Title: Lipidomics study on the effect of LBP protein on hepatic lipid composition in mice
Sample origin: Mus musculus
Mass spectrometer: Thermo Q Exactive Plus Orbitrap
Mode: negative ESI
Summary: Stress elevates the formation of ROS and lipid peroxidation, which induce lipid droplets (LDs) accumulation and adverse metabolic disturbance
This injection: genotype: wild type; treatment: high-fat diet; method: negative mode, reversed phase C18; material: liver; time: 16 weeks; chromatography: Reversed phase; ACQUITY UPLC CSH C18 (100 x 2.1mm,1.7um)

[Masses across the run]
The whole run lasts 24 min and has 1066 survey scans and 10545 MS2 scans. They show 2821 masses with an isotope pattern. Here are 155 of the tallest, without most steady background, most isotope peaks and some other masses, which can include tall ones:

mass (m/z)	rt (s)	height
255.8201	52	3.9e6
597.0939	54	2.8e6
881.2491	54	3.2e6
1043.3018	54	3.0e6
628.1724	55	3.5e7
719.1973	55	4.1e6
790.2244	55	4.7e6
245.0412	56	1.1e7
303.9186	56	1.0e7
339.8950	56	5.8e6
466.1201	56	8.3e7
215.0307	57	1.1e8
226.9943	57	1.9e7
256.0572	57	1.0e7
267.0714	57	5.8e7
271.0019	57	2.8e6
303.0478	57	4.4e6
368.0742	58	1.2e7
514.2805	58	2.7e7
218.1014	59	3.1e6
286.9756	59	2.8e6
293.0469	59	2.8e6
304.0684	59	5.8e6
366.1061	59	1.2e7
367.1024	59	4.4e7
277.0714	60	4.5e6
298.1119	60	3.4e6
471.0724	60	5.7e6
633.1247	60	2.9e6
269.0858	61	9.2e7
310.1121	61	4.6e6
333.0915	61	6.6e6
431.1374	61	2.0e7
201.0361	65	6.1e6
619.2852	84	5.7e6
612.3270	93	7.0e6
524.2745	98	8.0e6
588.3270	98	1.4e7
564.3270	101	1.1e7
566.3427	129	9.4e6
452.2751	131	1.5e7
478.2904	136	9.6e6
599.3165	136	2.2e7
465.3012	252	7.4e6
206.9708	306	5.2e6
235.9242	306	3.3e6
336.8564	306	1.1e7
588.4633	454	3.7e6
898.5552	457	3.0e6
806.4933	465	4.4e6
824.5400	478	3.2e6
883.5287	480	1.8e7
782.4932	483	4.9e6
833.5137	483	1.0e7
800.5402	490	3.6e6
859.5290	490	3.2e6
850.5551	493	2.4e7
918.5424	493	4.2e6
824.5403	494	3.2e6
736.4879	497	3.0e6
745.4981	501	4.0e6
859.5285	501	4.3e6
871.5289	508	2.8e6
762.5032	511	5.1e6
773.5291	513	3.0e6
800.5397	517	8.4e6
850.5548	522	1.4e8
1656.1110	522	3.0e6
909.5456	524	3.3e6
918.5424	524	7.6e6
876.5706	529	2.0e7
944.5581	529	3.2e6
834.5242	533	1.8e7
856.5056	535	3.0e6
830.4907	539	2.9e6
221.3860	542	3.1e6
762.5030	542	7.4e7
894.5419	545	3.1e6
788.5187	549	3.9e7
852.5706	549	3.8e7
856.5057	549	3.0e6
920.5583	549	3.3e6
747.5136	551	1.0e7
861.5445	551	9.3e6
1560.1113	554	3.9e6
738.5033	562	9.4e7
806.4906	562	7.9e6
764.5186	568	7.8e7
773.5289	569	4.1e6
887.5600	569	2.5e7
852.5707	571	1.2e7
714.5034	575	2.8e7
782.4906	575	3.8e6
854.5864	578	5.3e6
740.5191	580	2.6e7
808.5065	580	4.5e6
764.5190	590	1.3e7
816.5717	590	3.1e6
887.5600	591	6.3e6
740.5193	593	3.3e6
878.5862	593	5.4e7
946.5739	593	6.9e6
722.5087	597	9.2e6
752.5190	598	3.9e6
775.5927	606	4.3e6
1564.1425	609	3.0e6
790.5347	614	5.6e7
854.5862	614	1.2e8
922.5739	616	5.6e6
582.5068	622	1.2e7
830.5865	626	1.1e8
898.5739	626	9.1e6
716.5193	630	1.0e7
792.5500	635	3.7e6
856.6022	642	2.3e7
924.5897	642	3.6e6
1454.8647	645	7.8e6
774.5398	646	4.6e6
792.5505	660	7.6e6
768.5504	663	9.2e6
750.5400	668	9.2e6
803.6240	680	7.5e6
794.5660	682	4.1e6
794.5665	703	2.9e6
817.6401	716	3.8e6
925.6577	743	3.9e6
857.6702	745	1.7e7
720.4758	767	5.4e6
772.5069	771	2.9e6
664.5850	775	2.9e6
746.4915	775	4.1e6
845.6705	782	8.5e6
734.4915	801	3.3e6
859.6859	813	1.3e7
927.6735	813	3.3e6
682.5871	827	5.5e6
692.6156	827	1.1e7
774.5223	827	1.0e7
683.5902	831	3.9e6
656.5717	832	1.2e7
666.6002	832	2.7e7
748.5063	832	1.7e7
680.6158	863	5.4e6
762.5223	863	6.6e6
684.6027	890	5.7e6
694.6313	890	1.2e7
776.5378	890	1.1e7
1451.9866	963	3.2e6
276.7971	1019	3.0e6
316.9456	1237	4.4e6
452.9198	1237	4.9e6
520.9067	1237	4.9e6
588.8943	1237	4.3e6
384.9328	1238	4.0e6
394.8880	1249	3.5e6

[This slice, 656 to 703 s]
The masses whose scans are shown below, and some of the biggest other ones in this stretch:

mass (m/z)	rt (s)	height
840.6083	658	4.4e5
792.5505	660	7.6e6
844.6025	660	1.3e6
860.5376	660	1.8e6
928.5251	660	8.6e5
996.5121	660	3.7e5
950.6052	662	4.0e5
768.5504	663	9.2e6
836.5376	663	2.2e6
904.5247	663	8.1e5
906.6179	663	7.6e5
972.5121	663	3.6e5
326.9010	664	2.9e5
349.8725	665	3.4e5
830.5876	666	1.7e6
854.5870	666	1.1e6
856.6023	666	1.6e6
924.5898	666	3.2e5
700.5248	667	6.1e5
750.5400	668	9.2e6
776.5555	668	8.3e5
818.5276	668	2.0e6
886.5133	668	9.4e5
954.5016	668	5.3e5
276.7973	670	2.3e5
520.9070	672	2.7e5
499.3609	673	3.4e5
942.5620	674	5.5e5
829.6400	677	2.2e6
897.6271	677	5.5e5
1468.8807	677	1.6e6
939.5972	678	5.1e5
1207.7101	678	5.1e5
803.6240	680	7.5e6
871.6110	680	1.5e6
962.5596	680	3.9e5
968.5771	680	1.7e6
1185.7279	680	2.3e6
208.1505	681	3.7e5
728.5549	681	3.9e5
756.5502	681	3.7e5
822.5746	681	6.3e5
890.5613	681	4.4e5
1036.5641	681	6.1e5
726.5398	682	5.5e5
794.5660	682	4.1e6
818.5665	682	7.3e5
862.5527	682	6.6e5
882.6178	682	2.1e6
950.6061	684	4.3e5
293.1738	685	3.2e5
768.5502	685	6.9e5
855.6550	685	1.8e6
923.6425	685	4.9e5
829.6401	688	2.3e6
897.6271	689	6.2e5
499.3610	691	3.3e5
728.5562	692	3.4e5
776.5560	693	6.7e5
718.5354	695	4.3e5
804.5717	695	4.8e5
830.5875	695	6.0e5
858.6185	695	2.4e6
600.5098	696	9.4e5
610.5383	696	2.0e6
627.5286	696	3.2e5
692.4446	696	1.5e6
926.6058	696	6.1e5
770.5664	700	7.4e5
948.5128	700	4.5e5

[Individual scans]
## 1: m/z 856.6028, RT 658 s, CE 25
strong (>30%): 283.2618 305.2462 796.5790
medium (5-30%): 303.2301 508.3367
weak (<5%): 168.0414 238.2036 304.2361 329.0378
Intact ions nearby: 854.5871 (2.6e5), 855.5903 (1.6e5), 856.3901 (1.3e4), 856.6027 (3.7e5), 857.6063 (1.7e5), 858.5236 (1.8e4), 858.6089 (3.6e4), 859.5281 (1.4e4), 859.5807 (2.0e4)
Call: Lipid: PC 18:0_20:3 (C46H86NO8P, [M+HCOO]-).
Annotated peaks: 796.5790: C45H83NO8P- (C2H4O2 lost); 508.3367: C25H51NO7P-; 305.2462: C20H33O2-; 303.2301: C20H31O2-; 283.2618: C18H35O2-; 168.0414: C4H11NO4P-

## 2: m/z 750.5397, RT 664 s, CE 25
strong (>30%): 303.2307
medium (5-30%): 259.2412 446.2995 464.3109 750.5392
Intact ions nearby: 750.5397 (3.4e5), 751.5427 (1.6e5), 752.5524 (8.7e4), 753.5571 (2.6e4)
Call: The ion is C43H77NO7P-. Confidence 1.00. Class: Glycerophospholipids.
Annotated peaks: 750.5392: C43H77NO7P- precursor; 464.3109: C23H47NO6P-; 446.2995: C23H45NO5P-; 303.2307: C20H31O2-; 259.2412: C19H31-

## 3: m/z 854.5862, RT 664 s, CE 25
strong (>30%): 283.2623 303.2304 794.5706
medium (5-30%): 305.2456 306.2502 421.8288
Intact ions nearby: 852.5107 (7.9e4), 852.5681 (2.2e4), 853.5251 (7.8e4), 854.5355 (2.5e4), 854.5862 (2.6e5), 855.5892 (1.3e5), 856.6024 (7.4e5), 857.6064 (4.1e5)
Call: [M+HCOO]- of PC 38:4, C46H84NO8P. Confidence 0.93.
Annotated peaks: 305.2456: C20H33O2-; 303.2304: C20H31O2-; 283.2623: C18H35O2-

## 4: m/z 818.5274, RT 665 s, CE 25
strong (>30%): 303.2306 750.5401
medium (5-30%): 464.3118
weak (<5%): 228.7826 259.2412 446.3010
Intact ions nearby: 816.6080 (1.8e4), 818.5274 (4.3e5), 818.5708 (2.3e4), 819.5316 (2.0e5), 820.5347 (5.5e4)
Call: Likely the lipid PE O-38:5 (C43H78NO7P, [M-H+HCOONa]-). Another ion of the same compound would help confirm this. Confidence 0.79.
Annotated peaks: 750.5401: C43H77NO7P- (CHNaO2 lost); 303.2306: C20H31O2-; 259.2412: C19H31-

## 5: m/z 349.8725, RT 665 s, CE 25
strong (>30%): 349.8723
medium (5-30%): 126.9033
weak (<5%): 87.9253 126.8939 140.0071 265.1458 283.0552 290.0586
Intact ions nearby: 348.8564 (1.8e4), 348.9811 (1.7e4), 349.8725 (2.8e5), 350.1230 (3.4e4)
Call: Reads as inorganic or metal-containing ion. This scan alone may not settle the call. Confidence 0.78.

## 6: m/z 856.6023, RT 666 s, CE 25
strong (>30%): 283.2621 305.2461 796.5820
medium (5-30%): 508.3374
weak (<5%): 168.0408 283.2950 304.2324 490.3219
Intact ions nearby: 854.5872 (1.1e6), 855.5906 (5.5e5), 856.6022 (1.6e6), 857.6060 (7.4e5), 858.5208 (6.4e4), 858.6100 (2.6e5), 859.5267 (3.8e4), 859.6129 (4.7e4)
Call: Fragments are those of a phosphatidylcholine. Mass fits PC 18:0_20:3, C46H86NO8P, as [M+HCOO]-.
Annotated peaks: 796.5820: C45H83NO8P- (C2H4O2 lost); 508.3374: C25H51NO7P-; 305.2461: C20H33O2-; 283.2621: C18H35O2-

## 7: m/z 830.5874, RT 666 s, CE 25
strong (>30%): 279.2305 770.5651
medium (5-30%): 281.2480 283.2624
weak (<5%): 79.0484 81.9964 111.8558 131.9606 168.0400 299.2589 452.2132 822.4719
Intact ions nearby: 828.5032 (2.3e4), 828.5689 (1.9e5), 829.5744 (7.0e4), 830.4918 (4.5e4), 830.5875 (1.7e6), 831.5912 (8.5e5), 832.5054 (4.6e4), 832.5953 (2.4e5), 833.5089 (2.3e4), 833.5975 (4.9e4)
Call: Fragments are those of a phosphatidylcholine. Mass fits PC 18:0_18:2, C44H84NO8P, as [M+HCOO]-.
Annotated peaks: 770.5651: C43H81NO8P- (C2H4O2 lost); 283.2624: C18H35O2-; 279.2305: C18H31O2-

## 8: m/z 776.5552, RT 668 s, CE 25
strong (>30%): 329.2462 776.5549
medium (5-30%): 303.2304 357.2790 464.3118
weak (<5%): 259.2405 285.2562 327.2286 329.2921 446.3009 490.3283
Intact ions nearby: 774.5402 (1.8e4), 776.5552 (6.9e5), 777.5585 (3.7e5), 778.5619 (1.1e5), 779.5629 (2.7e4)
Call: Likely formula C45H80NO7P ([M-H]-, ion C45H79NO7P-). Confidence 0.95. Class: Glycerophospholipids.
Annotated peaks: 776.5549: C45H79NO7P- precursor; 464.3118: C23H47NO6P-; 446.3009: C23H45NO5P-; 329.2462: C22H33O2-; 303.2304: C20H31O2-; 285.2562: C21H33-

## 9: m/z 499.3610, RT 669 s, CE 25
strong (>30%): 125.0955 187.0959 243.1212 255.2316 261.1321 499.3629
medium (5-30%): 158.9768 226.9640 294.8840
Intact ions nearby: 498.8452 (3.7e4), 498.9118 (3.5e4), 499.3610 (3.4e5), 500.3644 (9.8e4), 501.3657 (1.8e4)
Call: The ion is C28H51O7-. Confidence 1.00. Class: Glycerolipids.
Annotated peaks: 499.3629: C28H51O7- precursor; 261.1321: C12H21O6-; 255.2316: C16H31O2-; 243.1212: C12H19O5-; 187.0959: C9H15O4-; 125.0955: C8H13O-

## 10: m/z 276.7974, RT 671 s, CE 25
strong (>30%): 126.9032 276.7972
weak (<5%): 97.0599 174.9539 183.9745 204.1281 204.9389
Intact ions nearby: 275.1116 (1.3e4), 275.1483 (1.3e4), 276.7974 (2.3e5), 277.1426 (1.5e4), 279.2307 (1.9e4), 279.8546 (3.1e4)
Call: Reads as inorganic or metal-containing ion. This scan alone may not settle the call. Confidence 0.78.

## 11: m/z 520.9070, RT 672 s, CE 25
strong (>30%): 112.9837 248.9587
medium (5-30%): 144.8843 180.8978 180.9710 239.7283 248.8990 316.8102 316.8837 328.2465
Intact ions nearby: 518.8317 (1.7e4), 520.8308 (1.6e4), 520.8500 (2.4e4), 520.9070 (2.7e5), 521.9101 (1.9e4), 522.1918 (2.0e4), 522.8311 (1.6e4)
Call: Reads as inorganic or metal-containing ion. Confidence 0.80.

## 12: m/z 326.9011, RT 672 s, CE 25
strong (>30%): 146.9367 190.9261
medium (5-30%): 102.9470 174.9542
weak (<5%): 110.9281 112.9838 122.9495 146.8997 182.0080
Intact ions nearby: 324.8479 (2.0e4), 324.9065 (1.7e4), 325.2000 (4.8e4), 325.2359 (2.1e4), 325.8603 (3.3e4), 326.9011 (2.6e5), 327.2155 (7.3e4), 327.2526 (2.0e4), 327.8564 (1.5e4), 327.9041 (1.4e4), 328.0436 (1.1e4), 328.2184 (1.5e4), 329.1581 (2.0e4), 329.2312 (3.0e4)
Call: Reads as inorganic or metal-containing ion. Confidence 0.80.

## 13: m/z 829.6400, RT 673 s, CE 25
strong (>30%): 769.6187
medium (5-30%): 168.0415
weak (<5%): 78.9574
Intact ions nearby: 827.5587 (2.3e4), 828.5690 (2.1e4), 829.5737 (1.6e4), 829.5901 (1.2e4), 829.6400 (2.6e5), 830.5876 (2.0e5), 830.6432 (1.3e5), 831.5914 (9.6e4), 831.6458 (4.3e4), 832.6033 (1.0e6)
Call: Fragments are those of a sphingomyelin. Mass fits SM 40:2;O2, C45H89N2O6P, as [M+HCOO]-.
Annotated peaks: 769.6187: C44H86N2O6P- (C2H4O2 lost); 168.0415: C4H11NO4P-

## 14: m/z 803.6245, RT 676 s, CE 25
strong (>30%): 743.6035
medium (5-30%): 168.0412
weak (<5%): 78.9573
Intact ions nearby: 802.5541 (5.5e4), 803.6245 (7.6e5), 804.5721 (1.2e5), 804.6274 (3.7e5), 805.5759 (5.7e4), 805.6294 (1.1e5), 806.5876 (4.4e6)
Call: Lipid: SM 38:1;O2 (C43H87N2O6P, [M+HCOO]-).
Annotated peaks: 743.6035: C42H84N2O6P- (C2H4O2 lost); 168.0412: C4H11NO4P-

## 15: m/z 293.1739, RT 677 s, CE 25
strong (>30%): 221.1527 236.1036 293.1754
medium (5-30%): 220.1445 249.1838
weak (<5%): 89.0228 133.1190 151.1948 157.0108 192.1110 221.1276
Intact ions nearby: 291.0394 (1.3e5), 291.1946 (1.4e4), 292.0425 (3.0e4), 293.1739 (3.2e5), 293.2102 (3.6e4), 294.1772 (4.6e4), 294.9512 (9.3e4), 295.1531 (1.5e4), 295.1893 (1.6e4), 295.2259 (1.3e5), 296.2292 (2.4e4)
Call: The ion is C17H25O4-. Confidence 1.00.
Annotated peaks: 293.1754: C17H25O4- precursor; 249.1838: C16H25O2- (CO2 lost); 236.1036: C13H16O4-•; 221.1527: C14H21O2- (C3H4O2 lost); 220.1445: C14H20O2-•; 89.0228: C3H5O3-

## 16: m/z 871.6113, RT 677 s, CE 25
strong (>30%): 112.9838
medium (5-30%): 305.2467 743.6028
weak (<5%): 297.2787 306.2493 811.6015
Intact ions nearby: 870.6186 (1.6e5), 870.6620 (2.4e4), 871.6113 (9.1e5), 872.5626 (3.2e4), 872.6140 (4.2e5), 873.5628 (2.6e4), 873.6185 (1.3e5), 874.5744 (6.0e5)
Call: Elutes with scan 14, and together they fit one molecule, C43H87N2O6P, as [M+HCOO]- there and [M+HCOO+HCOONa]- here. So this ion is probably C45H89N2NaO10P-.
Annotated peaks: 743.6028: C42H84N2O6P-; 305.2467: C20H33O2-; 112.9838: C2H2NaO4-

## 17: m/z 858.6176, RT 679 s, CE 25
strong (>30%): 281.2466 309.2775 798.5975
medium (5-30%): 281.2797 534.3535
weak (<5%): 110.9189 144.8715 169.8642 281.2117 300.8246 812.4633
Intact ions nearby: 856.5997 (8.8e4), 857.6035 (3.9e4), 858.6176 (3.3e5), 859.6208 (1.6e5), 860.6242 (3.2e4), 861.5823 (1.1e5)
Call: The fragments point to phosphatidylcholine: PC 18:1_20:1, C46H88NO8P, [M+HCOO]-. Chain lengths come from the fragments; sn-positions and double-bond positions are open.
Annotated peaks: 798.5975: C45H85NO8P- (C2H4O2 lost); 534.3535: C27H53NO7P-; 309.2775: C20H37O2-; 281.2466: C18H33O2-

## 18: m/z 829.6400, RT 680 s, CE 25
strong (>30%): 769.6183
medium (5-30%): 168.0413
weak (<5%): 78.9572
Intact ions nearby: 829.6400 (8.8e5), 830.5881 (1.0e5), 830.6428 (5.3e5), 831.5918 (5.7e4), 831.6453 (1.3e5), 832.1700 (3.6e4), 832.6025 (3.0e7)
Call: SM 40:2;O2, C45H89N2O6P, [M+HCOO]-; sphingomyelin by its class-specific fragments.
Annotated peaks: 769.6183: C44H86N2O6P- (C2H4O2 lost); 168.0413: C4H11NO4P-

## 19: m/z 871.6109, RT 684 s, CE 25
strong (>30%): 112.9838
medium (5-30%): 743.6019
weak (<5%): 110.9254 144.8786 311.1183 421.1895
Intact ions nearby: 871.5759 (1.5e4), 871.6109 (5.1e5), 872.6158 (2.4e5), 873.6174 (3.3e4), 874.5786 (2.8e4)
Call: Elutes with scan 14, and the two masses fit one molecule, C43H87N2O6P, as [M+HCOO]- there and [M+HCOO+HCOONa]- here. That would make the ion C45H89N2NaO10P-.
Annotated peaks: 743.6019: C42H84N2O6P-; 112.9838: C2H2NaO4-

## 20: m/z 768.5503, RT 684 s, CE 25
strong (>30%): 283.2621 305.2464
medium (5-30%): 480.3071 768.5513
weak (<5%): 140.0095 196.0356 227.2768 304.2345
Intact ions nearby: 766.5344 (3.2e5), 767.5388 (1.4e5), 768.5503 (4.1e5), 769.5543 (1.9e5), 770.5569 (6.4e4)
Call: phosphatidylethanolamine; PE 18:0_20:3; C43H80NO8P; [M-H]-. Chain lengths come from the fragments; sn-positions and double-bond positions are open.
Annotated peaks: 768.5513: C43H79NO8P- precursor; 480.3071: C23H47NO7P-; 305.2464: C20H33O2-; 283.2621: C18H35O2-

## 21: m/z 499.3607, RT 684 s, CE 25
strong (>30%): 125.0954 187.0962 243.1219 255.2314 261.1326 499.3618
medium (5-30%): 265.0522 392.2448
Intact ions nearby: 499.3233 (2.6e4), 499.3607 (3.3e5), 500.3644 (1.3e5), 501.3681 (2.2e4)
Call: The ion is C28H51O7-. Confidence 1.00. Class: Glycerolipids.
Annotated peaks: 499.3618: C28H51O7- precursor; 261.1326: C12H21O6-; 255.2314: C16H31O2-; 243.1219: C12H19O5-; 187.0962: C9H15O4-; 125.0954: C8H13O-

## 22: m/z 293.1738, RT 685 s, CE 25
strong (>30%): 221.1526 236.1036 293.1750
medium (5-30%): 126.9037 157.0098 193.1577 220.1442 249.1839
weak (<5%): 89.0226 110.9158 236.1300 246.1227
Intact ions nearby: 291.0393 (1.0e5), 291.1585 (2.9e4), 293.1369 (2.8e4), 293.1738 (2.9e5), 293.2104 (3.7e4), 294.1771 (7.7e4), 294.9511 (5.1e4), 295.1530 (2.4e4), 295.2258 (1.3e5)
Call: Likely formula C17H26O4 ([M-H]-, ion C17H25O4-). Confidence 0.97.
Annotated peaks: 293.1750: C17H25O4- precursor; 249.1839: C16H25O2- (CO2 lost); 236.1036: C13H16O4-•; 221.1526: C14H21O2- (C3H4O2 lost); 220.1442: C14H20O2-•; 193.1577: C13H21O-
Ranked candidates for C17H26O4 [M-H]-: CC(C)(C)C1=CC(O)(CCC(=O)O)C=C(C(C)(C)C)C1=O (36%); CCOC(=O)C1=CC(O)(C(C)(C)C)C(=O)C(C(C)(C)C)=C1 (4%); (3,5-ditert-butyl-4-hydroxyphenyl) 3-hydroxypropanoate, CC(C)(C)c1cc(OC(=O)CCO)cc(C(C)(C)C)c1O (4%); none of these (56%)

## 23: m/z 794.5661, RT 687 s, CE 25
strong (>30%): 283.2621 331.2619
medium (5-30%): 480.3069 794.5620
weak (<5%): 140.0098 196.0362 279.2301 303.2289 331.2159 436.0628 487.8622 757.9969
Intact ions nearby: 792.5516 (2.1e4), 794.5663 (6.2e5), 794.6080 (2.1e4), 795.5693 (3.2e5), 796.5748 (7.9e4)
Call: Level 3: PE 18:0_22:4 | C45H82NO8P | [M-H]-.
Annotated peaks: 794.5620: C45H81NO8P- precursor; 480.3069: C23H47NO7P-; 331.2619: C22H35O2-; 283.2621: C18H35O2-; 279.2301: C18H31O2-

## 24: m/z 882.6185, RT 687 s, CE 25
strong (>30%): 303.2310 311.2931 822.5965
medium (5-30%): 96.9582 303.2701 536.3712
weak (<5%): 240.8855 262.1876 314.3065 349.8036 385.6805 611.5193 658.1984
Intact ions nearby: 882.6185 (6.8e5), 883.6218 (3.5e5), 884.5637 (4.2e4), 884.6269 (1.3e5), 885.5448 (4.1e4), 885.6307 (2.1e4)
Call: PC 20:0_20:4, C48H88NO8P, [M+HCOO]-; phosphatidylcholine by its class-specific fragments.
Annotated peaks: 822.5965: C47H85NO8P- (C2H4O2 lost); 311.2931: C20H39O2-; 303.2310: C20H31O2-

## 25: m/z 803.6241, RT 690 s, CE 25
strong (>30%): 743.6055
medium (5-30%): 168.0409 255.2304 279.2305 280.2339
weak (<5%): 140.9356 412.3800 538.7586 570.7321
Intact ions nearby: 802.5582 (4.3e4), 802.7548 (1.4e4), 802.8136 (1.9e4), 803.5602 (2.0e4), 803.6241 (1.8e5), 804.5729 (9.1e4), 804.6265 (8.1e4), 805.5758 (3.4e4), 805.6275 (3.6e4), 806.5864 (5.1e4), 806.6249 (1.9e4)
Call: SM 38:1;O2, C43H87N2O6P, [M+HCOO]-; sphingomyelin by its class-specific fragments. Only the total of carbons and double bonds is known.
Annotated peaks: 279.2305: C18H31O2-; 255.2304: C16H31O2-; 168.0409: C4H11NO4P-

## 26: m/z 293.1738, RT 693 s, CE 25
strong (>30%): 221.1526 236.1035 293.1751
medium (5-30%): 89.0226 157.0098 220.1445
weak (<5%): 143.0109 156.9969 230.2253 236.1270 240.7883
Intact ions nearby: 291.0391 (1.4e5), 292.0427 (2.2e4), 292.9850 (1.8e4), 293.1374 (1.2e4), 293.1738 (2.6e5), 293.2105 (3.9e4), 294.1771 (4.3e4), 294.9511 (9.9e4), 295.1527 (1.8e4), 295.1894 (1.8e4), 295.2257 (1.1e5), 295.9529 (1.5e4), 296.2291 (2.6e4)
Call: Likely formula C17H26O4 ([M-H]-, ion C17H25O4-). Confidence 0.97.
Annotated peaks: 293.1751: C17H25O4- precursor; 236.1035: C13H16O4-•; 221.1526: C14H21O2- (C3H4O2 lost); 220.1445: C14H20O2-•
Ranked candidates for C17H26O4 [M-H]-: CC(C)(C)C1=CC(O)(CCC(=O)O)C=C(C(C)(C)C)C1=O (36%); CCOC(=O)C1=CC(O)(C(C)(C)C)C(=O)C(C(C)(C)C)=C1 (4%); (3,5-ditert-butyl-4-hydroxyphenyl) 3-hydroxypropanoate, CC(C)(C)c1cc(OC(=O)CCO)cc(C(C)(C)C)c1O (4%); none of these (56%)

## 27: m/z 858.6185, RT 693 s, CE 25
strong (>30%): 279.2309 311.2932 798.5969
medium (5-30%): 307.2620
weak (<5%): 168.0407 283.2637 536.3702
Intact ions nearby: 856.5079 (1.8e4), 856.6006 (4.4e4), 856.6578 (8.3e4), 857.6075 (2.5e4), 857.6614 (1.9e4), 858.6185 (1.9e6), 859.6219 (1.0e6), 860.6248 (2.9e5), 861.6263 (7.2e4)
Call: Fragments are those of a phosphatidylcholine. Mass fits PC 18:2_20:0, C46H88NO8P, as [M+HCOO]-.
Annotated peaks: 798.5969: C45H85NO8P- (C2H4O2 lost); 311.2932: C20H39O2-; 307.2620: C20H35O2-; 279.2309: C18H31O2-

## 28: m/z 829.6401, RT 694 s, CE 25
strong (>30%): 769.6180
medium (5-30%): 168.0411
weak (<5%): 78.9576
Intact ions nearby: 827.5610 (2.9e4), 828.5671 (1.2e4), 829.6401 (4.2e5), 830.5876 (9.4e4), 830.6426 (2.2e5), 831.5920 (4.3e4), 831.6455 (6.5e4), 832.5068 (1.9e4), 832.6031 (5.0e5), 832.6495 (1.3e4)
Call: sphingomyelin; SM 40:2;O2; C45H89N2O6P; [M+HCOO]-.
Annotated peaks: 769.6180: C44H86N2O6P- (C2H4O2 lost); 168.0411: C4H11NO4P-; 78.9576: O3P-

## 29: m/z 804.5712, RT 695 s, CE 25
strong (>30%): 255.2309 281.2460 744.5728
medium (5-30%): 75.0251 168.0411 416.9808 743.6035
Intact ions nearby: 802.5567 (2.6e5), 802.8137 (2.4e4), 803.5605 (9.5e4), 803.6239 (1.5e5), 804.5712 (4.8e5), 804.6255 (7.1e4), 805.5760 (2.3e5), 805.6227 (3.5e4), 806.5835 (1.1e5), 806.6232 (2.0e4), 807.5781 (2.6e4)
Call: [M+HCOO]- of PC 34:1, C42H82NO8P. Confidence 0.92.
Annotated peaks: 281.2460: C18H33O2-; 255.2309: C16H31O2-; 168.0411: C4H11NO4P-

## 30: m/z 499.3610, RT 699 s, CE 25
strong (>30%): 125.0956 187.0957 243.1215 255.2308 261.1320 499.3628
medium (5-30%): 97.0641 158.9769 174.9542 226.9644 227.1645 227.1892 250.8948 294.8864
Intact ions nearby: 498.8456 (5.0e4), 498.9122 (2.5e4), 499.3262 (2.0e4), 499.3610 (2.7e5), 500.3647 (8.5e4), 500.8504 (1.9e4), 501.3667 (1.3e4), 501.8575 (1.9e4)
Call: The ion is C28H51O7-. Confidence 1.00. Class: Glycerolipids.
Annotated peaks: 499.3628: C28H51O7- precursor; 261.1320: C12H21O6-; 255.2308: C16H31O2-; 243.1215: C12H19O5-; 187.0957: C9H15O4-; 125.0956: C8H13O-

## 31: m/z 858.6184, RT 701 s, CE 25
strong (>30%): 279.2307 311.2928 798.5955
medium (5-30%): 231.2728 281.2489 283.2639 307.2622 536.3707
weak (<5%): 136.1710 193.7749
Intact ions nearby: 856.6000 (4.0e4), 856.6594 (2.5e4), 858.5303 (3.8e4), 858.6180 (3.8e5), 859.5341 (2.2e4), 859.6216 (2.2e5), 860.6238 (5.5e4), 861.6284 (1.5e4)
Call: Lipid: PC 18:2_20:0 (C46H88NO8P, [M+HCOO]-).
Annotated peaks: 798.5955: C45H85NO8P- (C2H4O2 lost); 311.2928: C20H39O2-; 307.2622: C20H35O2-; 279.2307: C18H31O2-

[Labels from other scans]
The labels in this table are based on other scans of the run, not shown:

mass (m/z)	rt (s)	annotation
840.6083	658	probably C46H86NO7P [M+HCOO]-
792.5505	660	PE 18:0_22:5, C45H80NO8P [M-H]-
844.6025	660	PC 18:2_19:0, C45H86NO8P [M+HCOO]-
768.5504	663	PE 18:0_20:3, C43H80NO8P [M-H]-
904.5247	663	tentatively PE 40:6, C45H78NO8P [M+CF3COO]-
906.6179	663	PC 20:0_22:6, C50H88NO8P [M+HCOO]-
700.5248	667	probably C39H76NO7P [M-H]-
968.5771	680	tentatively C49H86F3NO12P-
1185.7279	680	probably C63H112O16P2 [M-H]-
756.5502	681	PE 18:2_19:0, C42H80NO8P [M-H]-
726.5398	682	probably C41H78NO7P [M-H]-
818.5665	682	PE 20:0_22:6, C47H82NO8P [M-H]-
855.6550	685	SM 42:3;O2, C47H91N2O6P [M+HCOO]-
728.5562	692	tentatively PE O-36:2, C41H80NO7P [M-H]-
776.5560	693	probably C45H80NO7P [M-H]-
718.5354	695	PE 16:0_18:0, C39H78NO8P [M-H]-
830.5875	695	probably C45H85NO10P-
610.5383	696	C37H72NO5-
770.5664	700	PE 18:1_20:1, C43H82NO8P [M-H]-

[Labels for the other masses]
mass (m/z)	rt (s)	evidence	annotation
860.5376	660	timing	probably [M-H+HCOONa]- of the molecule that gives 792.5505 (PE 18:0_22:5)
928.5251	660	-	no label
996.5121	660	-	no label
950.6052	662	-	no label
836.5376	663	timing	probably [M-H+HCOONa]- of the molecule that gives 768.5504 (PE 18:0_20:3)
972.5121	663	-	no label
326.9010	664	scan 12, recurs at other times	probably an inorganic or metal-containing ion (perhaps background, or a peak's tail)
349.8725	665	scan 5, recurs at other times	probably an inorganic or metal-containing ion (perhaps background, or a peak's tail)
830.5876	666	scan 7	PC 18:0_18:2, C44H84NO8P [M+HCOO]-
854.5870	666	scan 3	PC 38:4, C46H84NO8P [M+HCOO]-
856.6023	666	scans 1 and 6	PC 18:0_20:3, C46H86NO8P [M+HCOO]-
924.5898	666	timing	probably [M+HCOO+HCOONa]- of the molecule that gives 856.6023 (PC 18:0_20:3)
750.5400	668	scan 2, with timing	probably [M-H]- of the molecule that gives 818.5276 (likely PE O-38:5)
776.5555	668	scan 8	probably C45H80NO7P [M-H]-
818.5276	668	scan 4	likely PE O-38:5, C43H78NO7P [M-H+HCOONa]-
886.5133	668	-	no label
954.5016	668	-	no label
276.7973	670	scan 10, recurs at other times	probably an inorganic or metal-containing ion (perhaps background, or a peak's tail)
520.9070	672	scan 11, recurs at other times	probably an inorganic or metal-containing ion (perhaps background, or a peak's tail)
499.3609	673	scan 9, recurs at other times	C28H51O7- (perhaps background, or a peak's tail)
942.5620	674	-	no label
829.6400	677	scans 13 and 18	SM 40:2;O2, C45H89N2O6P [M+HCOO]-
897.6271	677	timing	probably [M+HCOO+HCOONa]- of the molecule that gives 829.6400 (SM 40:2;O2)
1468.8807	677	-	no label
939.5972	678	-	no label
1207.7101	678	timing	probably [M+Na-2H]- of the molecule that gives 1185.7279 (C63H112O16P2)
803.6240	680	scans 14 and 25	SM 38:1;O2, C43H87N2O6P [M+HCOO]-
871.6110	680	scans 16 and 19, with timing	probably [M+HCOO+HCOONa]- of the molecule that gives 803.6240 (SM 38:1;O2)
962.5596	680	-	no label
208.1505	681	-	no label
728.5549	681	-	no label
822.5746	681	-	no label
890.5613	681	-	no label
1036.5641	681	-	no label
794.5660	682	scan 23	PE 18:0_22:4, C45H82NO8P [M-H]-
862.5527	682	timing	probably [M-H+HCOONa]- of the molecule that gives 794.5660 (PE 18:0_22:4)
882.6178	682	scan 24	PC 20:0_20:4, C48H88NO8P [M+HCOO]-
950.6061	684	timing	probably [M+HCOO+HCOONa]- of the molecule that gives 882.6178 (PC 20:0_20:4)
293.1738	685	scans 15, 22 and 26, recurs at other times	probably C17H26O4 [M-H]- (perhaps background, or a peak's tail)
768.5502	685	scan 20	PE 18:0_20:3, C43H80NO8P [M-H]-
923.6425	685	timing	probably [M+HCOO+HCOONa]- of the molecule that gives 855.6550 (SM 42:3;O2)
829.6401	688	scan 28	SM 40:2;O2, C45H89N2O6P [M+HCOO]-
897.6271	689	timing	probably [M+HCOO+HCOONa]- of the molecule that gives 829.6401 (SM 40:2;O2)
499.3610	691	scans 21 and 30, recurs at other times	C28H51O7- (perhaps background, or a peak's tail)
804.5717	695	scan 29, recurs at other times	PC 34:1, C42H82NO8P [M+HCOO]- (perhaps background, or a peak's tail)
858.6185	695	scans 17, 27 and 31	PC 18:1_20:1, C46H88NO8P [M+HCOO]-
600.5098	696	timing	probably [M+Cl]- of the molecule that gives 610.5383 (C36H71NO3)
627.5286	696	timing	probably [M+NO3]- of the molecule that gives 610.5383 (C36H71NO3)
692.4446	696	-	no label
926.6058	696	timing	probably [M+HCOO+HCOONa]- of the molecule that gives 858.6185 (PC 18:1_20:1)
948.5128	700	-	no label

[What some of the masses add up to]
- At 660 s, 2 masses probably come from one molecule, PE 18:0_22:5 (C45H80NO8P): 792.5505 [M-H]- and 860.5376 [M-H+HCOONa]-.
- At 663 s, 2 masses probably come from one molecule, PE 18:0_20:3 (C43H80NO8P): 768.5504 [M-H]- and 836.5376 [M-H+HCOONa]-.
- At 666 s, 2 masses probably come from one molecule, PC 18:0_20:3 (C46H86NO8P): 856.6023 [M+HCOO]- and 924.5898 [M+HCOO+HCOONa]-.
- At 668 s, 2 masses probably come from one molecule, likely PE O-38:5 (C43H78NO7P): 818.5276 [M-H+HCOONa]- and 750.5400 [M-H]-.
- At 677 s, 2 masses probably come from one molecule, SM 40:2;O2 (C45H89N2O6P): 829.6400 [M+HCOO]- and 897.6271 [M+HCOO+HCOONa]-.
- At 680 s, 2 masses probably come from one molecule, SM 38:1;O2 (C43H87N2O6P): 803.6240 [M+HCOO]- and 871.6110 [M+HCOO+HCOONa]-.
- At 680 s, 2 masses probably come from one molecule, C63H112O16P2: 1185.7279 [M-H]- and 1207.7101 [M+Na-2H]-.
- At 682 s, 2 masses probably come from one molecule, PE 18:0_22:4 (C45H82NO8P): 794.5660 [M-H]- and 862.5527 [M-H+HCOONa]-.
- At 682 s, 2 masses probably come from one molecule, PC 20:0_20:4 (C48H88NO8P): 882.6178 [M+HCOO]- and 950.6061 [M+HCOO+HCOONa]-.
- At 685 s, 2 masses probably come from one molecule, SM 42:3;O2 (C47H91N2O6P): 855.6550 [M+HCOO]- and 923.6425 [M+HCOO+HCOONa]-.
- At 688 s, 2 masses probably come from one molecule, SM 40:2;O2 (C45H89N2O6P): 829.6401 [M+HCOO]- and 897.6271 [M+HCOO+HCOONa]-.
- At 695 s, 2 masses probably come from one molecule, PC 18:1_20:1 (C46H88NO8P): 858.6185 [M+HCOO]- and 926.6058 [M+HCOO+HCOONa]-.
- At 696 s, 3 masses probably come from one molecule, C36H71NO3: 610.5383 [M+HCOO]-, 600.5098 [M+Cl]- and 627.5286 [M+NO3]-.